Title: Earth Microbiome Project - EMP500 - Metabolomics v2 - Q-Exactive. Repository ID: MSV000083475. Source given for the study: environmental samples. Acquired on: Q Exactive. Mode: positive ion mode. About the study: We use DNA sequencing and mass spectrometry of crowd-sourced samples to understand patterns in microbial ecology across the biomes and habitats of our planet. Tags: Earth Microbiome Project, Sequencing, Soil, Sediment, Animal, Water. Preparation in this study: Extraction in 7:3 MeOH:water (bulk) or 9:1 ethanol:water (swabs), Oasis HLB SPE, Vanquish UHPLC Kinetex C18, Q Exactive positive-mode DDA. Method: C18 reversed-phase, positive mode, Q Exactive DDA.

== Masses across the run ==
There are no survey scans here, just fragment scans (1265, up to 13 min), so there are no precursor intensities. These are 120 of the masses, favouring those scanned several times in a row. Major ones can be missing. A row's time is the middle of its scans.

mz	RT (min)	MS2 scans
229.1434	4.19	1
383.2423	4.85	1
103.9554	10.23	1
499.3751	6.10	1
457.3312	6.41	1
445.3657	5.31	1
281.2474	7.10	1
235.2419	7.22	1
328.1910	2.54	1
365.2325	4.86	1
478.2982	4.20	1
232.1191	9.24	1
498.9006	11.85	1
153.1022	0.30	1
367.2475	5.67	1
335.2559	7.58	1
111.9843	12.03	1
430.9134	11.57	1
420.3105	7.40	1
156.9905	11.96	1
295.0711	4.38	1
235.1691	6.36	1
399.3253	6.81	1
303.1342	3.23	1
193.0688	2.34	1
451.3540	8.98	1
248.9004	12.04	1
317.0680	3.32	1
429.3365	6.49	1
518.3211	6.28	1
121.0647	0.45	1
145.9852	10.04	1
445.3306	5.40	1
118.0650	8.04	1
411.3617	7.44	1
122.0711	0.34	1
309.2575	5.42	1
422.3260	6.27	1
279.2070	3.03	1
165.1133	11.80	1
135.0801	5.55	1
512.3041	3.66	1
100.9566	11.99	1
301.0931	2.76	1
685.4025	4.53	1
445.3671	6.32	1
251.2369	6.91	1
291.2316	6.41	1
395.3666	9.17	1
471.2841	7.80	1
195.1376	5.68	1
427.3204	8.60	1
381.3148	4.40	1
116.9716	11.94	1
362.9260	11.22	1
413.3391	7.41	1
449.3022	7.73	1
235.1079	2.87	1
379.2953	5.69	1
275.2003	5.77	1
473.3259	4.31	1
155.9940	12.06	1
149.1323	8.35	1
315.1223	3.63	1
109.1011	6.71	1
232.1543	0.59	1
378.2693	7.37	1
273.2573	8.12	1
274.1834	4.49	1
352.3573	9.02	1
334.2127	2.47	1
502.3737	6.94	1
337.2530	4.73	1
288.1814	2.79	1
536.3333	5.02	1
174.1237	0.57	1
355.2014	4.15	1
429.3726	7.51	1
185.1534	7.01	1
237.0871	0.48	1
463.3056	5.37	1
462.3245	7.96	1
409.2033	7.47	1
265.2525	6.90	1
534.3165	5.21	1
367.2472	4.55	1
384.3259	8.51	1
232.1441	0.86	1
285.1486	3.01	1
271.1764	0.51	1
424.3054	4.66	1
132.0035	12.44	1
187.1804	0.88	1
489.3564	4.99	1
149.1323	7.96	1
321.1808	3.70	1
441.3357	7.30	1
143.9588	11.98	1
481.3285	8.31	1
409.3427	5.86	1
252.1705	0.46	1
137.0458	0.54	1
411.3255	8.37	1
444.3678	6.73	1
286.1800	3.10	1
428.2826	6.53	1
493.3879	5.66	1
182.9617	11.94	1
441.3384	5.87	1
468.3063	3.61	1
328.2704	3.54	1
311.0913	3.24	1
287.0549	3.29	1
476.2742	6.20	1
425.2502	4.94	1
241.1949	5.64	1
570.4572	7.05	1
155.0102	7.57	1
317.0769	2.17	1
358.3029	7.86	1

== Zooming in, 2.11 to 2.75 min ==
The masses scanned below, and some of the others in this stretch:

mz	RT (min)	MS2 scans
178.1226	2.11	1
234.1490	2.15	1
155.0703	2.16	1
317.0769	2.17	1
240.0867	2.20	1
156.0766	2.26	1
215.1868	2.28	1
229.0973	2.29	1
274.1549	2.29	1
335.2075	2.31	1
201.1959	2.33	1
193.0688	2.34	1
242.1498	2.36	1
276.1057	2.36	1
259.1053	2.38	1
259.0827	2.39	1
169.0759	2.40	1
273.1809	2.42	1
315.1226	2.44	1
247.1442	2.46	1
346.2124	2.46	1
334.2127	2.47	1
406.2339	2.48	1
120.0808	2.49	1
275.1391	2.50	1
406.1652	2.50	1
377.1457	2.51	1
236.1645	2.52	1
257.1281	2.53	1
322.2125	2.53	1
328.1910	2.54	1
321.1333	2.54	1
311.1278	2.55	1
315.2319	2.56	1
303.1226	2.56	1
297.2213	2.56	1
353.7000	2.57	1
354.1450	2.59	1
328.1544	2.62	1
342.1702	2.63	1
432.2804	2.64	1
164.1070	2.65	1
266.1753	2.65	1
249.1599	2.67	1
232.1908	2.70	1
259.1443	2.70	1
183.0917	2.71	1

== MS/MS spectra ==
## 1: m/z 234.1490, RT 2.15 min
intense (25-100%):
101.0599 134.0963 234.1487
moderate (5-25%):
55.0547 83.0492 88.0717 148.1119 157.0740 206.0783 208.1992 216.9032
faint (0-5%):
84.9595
Ion formula C14H20NO2+; adduct and structure open.
Ranked candidates:
O=C(O)CCCC[n+]1ccc2c(c1)CCCC2 as [M]+ (in silico) (0.08)
4-(3,4-dihydro-1H-isoquinolin-2-yl)pentanoic acid, CC(CCC(=O)O)N1CCc2ccccc2C1 as [M+H]+ (0.03)
O=C(O)CCCC[n+]1cccc2c1CCCC2 as [M]+ (in silico) (0.03)
something else (0.86)
Peaks:
55.0547 C4H7+
83.0492 C5H7O+
101.0599 C5H9O2+
134.0963 C9H12N+
148.1119 C10H14N+ loss of C4H6O2
234.1487 precursor

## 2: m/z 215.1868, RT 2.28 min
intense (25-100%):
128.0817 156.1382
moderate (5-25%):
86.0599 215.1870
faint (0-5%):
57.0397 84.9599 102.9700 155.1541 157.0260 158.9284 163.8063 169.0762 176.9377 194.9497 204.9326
Low-mass fragments fit 156.1382 C9H18NO+, 128.0817 C5H10N3O+, 86.0599 C4H8NO+. Tentative formulas, best first: C10H23N4O+ 0.44.

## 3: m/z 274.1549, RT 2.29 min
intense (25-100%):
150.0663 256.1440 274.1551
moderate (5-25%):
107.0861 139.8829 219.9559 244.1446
Ion C15H20N3O2+, likely [M+H]+ of C15H19N3O2; structure open.
Ranked candidates for C15H19N3O2 [M+H]+:
O=c1[nH]c2ccc(NC3CCOC34CCCC4)cc2[nH]1 (in silico) (0.12)
CC1(C)C(Nc2ccc3[nH]c(=O)[nH]c3c2)C2CCOC21 (0.03)
something else (0.85)
Peaks:
107.0861 C8H11+
150.0663 C7H8N3O+
244.1446 C14H18N3O+ loss of CH2O
256.1440 C15H18N3O+ loss of H2O
274.1551 precursor

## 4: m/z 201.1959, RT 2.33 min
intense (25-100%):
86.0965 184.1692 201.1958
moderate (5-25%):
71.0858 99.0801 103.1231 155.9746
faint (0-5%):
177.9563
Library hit: CCCCCC(=O)NCCCCCN; C11H24N2O; [M+H]+.
Peaks:
71.0858 C5H11+ from *CCCCC
86.0965 C5H12N+ from *CCCCCN
99.0801 C6H11O+ from *C(=O)CCCCC
103.1231 C5H15N2+ from *NCCCCCN
184.1692 C11H22NO+ loss of NH3
201.1958 precursor

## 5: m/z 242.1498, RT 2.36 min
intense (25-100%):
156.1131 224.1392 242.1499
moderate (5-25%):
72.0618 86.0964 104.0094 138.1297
Tentative composition C11H20N3O3+.
Peaks:
86.0964 C5H12N+
156.1131 C7H14N3O+ loss of C4H6O2
224.1392 C11H18N3O2+ loss of H2O
242.1499 precursor

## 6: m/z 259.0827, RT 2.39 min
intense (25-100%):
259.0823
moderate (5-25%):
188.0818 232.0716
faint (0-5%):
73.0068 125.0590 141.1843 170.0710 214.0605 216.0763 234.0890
Ion C12H11N4O3+, likely [M+H]+ of C12H10N4O3; structure open. Likely class: Pteridines and derivatives.
Ranked candidates for C12H10N4O3 [M+H]+:
8-methoxy-7-methyl-1H-benzo[g]pteridine-2,4-dione, COc1cc2nc3[nH]c(=O)[nH]c(=O)c3nc2cc1C (0.10)
11-hydroxylumichrome, Cc1cc2nc3[nH]c(=O)[nH]c(=O)c3nc2cc1CO (0.07)
something else (0.83)
Peaks:
170.0710 C10H8N3+ loss of C2H3NO3
188.0818 C10H10N3O+ loss of C2HNO2
214.0605 C11H8N3O2+ loss of CH3NO
216.0763 C11H10N3O2+ loss of HNCO
232.0716 C11H10N3O3+ loss of HCN
259.0823 precursor

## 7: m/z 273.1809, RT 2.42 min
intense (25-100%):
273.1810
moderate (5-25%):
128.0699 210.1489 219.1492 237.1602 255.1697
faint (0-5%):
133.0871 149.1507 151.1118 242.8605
Ion formula C13H25N2O4+; adduct and structure open.
Peaks:
128.0699 C6H10NO2+
151.1118 C10H15O+
210.1489 C12H20NO2+ loss of CH5NO2
219.1492 C13H19N2O+ loss of 3 H2O
237.1602 C13H21N2O2+ loss of 2 H2O
255.1697 C13H23N2O3+ loss of H2O
273.1810 precursor

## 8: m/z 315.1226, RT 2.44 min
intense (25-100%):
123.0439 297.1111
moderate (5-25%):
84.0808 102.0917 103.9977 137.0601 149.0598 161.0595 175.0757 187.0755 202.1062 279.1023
Ion C18H19O5+, likely [M+H]+ of C18H18O5; structure open.
Peaks:
123.0439 C7H7O2+
137.0601 C8H9O2+
149.0598 C9H9O2+
161.0595 C10H9O2+
175.0757 C11H11O2+
187.0755 C12H11O2+
279.1023 C18H15O3+ loss of 2 H2O
297.1111 C18H17O4+ loss of H2O

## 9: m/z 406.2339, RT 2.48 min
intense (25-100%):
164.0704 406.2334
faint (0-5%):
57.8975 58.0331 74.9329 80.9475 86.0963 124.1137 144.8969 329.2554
Tentative composition C21H32N3O5+. A better scan would help confirm this.
Peaks:
164.0704 C9H10NO2+
406.2334 precursor

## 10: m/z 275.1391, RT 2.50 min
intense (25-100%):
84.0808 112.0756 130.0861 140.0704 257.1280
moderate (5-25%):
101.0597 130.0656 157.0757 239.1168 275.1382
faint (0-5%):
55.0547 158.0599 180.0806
Ion C15H19N2O3+, likely [M+H]+ of C15H18N2O3; structure open.
Ranked candidates for C15H18N2O3 [M+H]+:
O=C(O)CCCCNCC(=O)c1c[nH]c2ccccc12 (in silico) (0.10)
something else (0.90)
Peaks:
84.0808 C5H10N+
101.0597 C5H9O2+
112.0756 C6H10NO+
130.0656 C9H8N+
130.0861 C6H12NO2+
140.0704 C7H10NO2+
157.0757 C10H9N2+
239.1168 C15H15N2O+ loss of 2 H2O
257.1280 C15H17N2O2+ loss of H2O
275.1382 precursor

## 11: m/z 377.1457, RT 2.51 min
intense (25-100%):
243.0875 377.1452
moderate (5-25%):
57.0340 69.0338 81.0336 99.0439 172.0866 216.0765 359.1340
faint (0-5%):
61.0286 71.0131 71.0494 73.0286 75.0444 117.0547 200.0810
Riboflavin, C17H20N4O6, [M+H]+, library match (level 2). SMILES Cc1cc2nc3c(=O)[nH]c(=O)nc-3n(CC(O)C(O)C(O)CO)c2cc1C Regioisomers cannot be ruled out by MS2. Belongs to Organoheterocyclic compounds / Pteridines and derivatives.
Peaks:
57.0340 C3H5O+
61.0286 C2H5O2+
69.0338 C4H5O+
71.0131 C3H3O2+
71.0494 C4H7O+
73.0286 C3H5O2+
75.0444 C3H7O2+
81.0336 C5H5O+
99.0439 C5H7O2+
117.0547 C5H9O3+
172.0866 C10H10N3+
200.0810 C11H10N3O+
216.0765 C11H10N3O2+
243.0875 C12H11N4O2+ from *n1c2nc(=O)[nH]c(=O)c-2nc2cc(C)c(C)cc21
359.1340 C17H19N4O5+ loss of H2O
377.1452 precursor

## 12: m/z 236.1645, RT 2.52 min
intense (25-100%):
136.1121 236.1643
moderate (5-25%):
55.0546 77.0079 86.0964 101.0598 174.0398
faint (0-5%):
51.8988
Ion formula C14H22NO2+; adduct and structure open.
Peaks:
55.0546 C4H7+
86.0964 C5H12N+
101.0598 C5H9O2+
136.1121 C9H14N+
236.1643 precursor

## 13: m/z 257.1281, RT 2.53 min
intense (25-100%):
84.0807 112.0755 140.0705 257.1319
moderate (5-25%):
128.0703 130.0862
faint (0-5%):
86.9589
Appears at about the same time as scan 10, and the two masses fit one molecule, C15H18N2O3, as [M+H]+ there and [M+H-H2O]+ here. That would make the ion C15H17N2O2+.
Peaks:
84.0807 C5H10N+
112.0755 C6H10NO+
128.0703 C6H10NO2+
130.0862 C6H12NO2+
140.0705 C7H10NO2+

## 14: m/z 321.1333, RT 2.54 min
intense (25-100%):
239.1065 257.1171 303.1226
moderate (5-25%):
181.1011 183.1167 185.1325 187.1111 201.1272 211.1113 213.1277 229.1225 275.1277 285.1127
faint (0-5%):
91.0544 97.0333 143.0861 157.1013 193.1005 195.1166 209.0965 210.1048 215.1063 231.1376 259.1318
Ion C17H21O6+, likely [M+H]+ of C17H20O6; structure open.
Ranked candidates for C17H20O6 [M+H]+:
CC12C(=O)OC3CC4=C(O)C(=O)CCC4C4(CCC1(O)OC4)C32 (0.07)
CCC1OC(=O)C2=C1CC1OC(=O)C3(C)C(O)C4OC4C2(C)C13 (0.04)
something else (0.89)
Peaks:
181.1011 C14H13+
183.1167 C14H15+
185.1325 C14H17+
187.1111 C13H15O+
195.1166 C15H15+
201.1272 C14H17O+
211.1113 C15H15O+
213.1277 C15H17O+
229.1225 C15H17O2+ loss of C2H4O4
231.1376 C15H19O2+ loss of C2H2O4
239.1065 C16H15O2+
257.1171 C16H17O3+ loss of CH2O2 + H2O
275.1277 C16H19O4+ loss of CH2O2
285.1127 C17H17O4+ loss of 2 H2O
303.1226 C17H19O5+ loss of H2O

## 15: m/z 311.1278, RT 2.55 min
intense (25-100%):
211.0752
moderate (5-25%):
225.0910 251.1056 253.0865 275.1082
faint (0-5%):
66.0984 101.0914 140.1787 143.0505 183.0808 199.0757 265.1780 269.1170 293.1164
Ion formula C19H19O4+; adduct and structure open.
Peaks:
183.0808 C13H11O+
211.0752 C14H11O2+
225.0910 C15H13O2+ loss of C4H6O2
251.1056 C17H15O2+ loss of C2H4O2
253.0865 C16H13O3+ loss of C3H6O
269.1170 C17H17O3+ loss of C2H2O
293.1164 C19H17O3+ loss of H2O

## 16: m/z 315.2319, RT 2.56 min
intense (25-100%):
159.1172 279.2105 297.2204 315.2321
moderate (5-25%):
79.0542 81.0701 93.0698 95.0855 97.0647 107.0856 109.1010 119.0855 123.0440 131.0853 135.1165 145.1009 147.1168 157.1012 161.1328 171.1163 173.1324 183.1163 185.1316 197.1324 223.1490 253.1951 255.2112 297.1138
Ion formula C21H31O2+; adduct and structure open.
Peaks:
79.0542 C6H7+
81.0701 C6H9+
93.0698 C7H9+
95.0855 C7H11+
97.0647 C6H9O+
107.0856 C8H11+
109.1010 C8H13+
119.0855 C9H11+
123.0440 C7H7O2+
131.0853 C10H11+
145.1009 C11H13+
147.1168 C11H15+
157.1012 C12H13+
159.1172 C12H15+
161.1328 C12H17+
171.1163 C13H15+
173.1324 C13H17+
183.1163 C14H15+
185.1316 C14H17+
197.1324 C15H17+
253.1951 C19H25+ loss of C2H6O2
255.2112 C19H27+ loss of C2H4O2
279.2105 C21H27+ loss of 2 H2O
297.2204 C21H29O+ loss of H2O
315.2321 precursor

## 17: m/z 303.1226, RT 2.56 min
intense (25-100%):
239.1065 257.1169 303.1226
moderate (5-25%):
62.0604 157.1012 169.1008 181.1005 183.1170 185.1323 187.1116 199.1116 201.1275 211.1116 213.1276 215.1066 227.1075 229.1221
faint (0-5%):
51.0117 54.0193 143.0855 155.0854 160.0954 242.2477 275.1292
Comes out with scan 14, and together they fit one molecule, C17H20O6, as [M+H]+ there and [M+H-H2O]+ here. So this ion is probably C17H19O5+.
Peaks:
143.0855 C11H11+
157.1012 C12H13+
169.1008 C13H13+
181.1005 C14H13+
183.1170 C14H15+
185.1323 C14H17+
187.1116 C13H15O+
199.1116 C14H15O+
201.1275 C14H17O+
211.1116 C15H15O+ loss of C2H4O4
213.1276 C15H17O+ loss of C2H2O4
215.1066 C14H15O2+ loss of C3H4O3
227.1075 C15H15O2+ loss of C2H4O3
229.1221 C15H17O2+ loss of C2H2O3
239.1065 C16H15O2+ loss of CH2O2 + H2O
257.1169 C16H17O3+ loss of CH2O2
303.1226 precursor

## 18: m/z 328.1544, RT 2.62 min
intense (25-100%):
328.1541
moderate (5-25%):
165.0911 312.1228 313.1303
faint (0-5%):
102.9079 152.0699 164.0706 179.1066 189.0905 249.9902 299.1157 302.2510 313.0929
Ion formula C19H22NO4+; adduct and structure open.
Peaks:
152.0699 C8H10NO2+
165.0911 C10H13O2+
312.1228 C18H18NO4+ loss of CH4
313.1303 C18H19NO4+•
328.1541 precursor

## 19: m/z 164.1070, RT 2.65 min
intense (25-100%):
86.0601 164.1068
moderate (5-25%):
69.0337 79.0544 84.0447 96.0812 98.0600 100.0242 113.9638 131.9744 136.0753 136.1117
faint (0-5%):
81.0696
Ion formula C10H14NO+; adduct and structure open.
Peaks:
69.0337 C4H5O+ loss of C6H9N
79.0544 C6H7+ loss of C4H7NO
81.0696 C6H9+ loss of C4H5NO
84.0447 C4H6NO+ loss of C6H8
86.0601 C4H8NO+ loss of C6H6
96.0812 C6H10N+ loss of C4H4O
98.0600 C5H8NO+ loss of C5H6
136.0753 C8H10NO+ loss of C2H4
136.1117 C9H14N+ loss of CO
164.1068 precursor

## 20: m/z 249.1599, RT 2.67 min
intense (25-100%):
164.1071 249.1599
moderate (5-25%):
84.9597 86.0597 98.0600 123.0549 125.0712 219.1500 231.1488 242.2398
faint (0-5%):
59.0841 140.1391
Ion C14H21N2O2+, likely [M+H]+ of C14H20N2O2; structure open.
Peaks:
86.0597 C4H8NO+
98.0600 C5H8NO+
123.0549 C6H7N2O+
125.0712 C6H9N2O+
164.1071 C10H14NO+ loss of C4H7NO
219.1500 C13H19N2O+ loss of CH2O
231.1488 C14H19N2O+ loss of H2O
249.1599 precursor

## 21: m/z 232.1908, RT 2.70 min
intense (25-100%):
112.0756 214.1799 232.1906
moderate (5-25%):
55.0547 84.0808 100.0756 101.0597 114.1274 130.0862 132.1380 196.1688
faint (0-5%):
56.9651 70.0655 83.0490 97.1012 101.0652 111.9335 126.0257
Ion C12H26NO3+, likely [M+H]+ of C12H25NO3; structure open.
Peaks:
55.0547 C4H7+
70.0655 C4H8N+
83.0490 C5H7O+
84.0808 C5H10N+
97.1012 C7H13+
100.0756 C5H10NO+
101.0597 C5H9O2+
112.0756 C6H10NO+
114.1274 C7H16N+
130.0862 C6H12NO2+
132.1380 C7H18NO+
196.1688 C12H22NO+ loss of 2 H2O
214.1799 C12H24NO2+ loss of H2O
232.1906 precursor

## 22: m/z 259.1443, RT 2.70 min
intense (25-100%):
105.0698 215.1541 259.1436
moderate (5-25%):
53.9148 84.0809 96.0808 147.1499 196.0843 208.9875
Ion formula C15H19N2O2+; adduct and structure open.
Peaks:
84.0809 C5H10N+
96.0808 C6H10N+
105.0698 C8H9+
215.1541 C14H19N2+ loss of CO2
259.1436 precursor

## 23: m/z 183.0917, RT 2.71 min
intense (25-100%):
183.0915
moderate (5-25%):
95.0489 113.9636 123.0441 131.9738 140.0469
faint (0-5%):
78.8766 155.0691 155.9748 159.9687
Tentative composition C12H11N2+. This ion alone may not settle the call.

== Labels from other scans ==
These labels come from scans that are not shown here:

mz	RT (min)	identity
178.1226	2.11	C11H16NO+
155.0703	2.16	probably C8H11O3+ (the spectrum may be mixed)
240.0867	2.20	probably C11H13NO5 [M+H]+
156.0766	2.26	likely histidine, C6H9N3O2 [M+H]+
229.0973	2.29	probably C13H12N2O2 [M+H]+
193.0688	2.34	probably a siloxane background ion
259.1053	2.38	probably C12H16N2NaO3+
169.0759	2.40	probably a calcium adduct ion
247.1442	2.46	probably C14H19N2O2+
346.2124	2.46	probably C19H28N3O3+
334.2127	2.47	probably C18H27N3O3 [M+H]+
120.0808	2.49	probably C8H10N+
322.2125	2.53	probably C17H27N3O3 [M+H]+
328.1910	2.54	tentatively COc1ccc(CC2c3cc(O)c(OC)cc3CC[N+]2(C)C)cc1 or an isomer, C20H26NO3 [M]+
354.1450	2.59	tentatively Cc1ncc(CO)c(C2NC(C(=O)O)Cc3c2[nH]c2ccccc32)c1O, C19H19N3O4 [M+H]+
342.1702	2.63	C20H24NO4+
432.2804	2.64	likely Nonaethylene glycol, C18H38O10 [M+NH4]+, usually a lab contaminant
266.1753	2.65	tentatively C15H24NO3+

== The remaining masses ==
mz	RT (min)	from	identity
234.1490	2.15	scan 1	C14H20NO2+
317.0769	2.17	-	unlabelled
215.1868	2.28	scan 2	unlabelled
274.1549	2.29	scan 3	probably C15H19N3O2 [M+H]+
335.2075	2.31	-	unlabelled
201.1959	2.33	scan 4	putatively CCCCCC(=O)NCCCCCN, C11H24N2O [M+H]+
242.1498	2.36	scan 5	tentatively C11H20N3O3+
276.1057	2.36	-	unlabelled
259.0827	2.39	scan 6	probably C12H10N4O3 [M+H]+
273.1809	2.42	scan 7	C13H25N2O4+
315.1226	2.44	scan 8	probably C18H18O5 [M+H]+
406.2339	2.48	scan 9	tentatively C21H32N3O5+
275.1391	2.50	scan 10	probably C15H18N2O3 [M+H]+
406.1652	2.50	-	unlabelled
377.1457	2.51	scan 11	putatively Riboflavin, C17H20N4O6 [M+H]+
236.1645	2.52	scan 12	C14H22NO2+
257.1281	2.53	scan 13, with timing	probably [M+H-H2O]+ of the molecule that gives 275.1391 (C15H18N2O3)
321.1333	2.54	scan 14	probably C17H20O6 [M+H]+
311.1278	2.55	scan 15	C19H19O4+
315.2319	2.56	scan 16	C21H31O2+
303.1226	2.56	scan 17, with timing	probably [M+H-H2O]+ of the molecule that gives 321.1333 (C17H20O6)
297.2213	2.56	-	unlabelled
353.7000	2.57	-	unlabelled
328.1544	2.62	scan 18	C19H22NO4+
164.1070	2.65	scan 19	C10H14NO+
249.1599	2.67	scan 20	probably C14H20N2O2 [M+H]+
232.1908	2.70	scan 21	probably C12H25NO3 [M+H]+
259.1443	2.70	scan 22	C15H19N2O2+
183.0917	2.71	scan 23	tentatively C12H11N2+

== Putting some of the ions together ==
- At 2.50 min, 2 masses probably come from one molecule, C15H18N2O3: 275.1391 [M+H]+ and 257.1281 [M+H-H2O]+.
- At 2.54 min, 2 masses probably come from one molecule, C17H20O6: 321.1333 [M+H]+ and 303.1226 [M+H-H2O]+.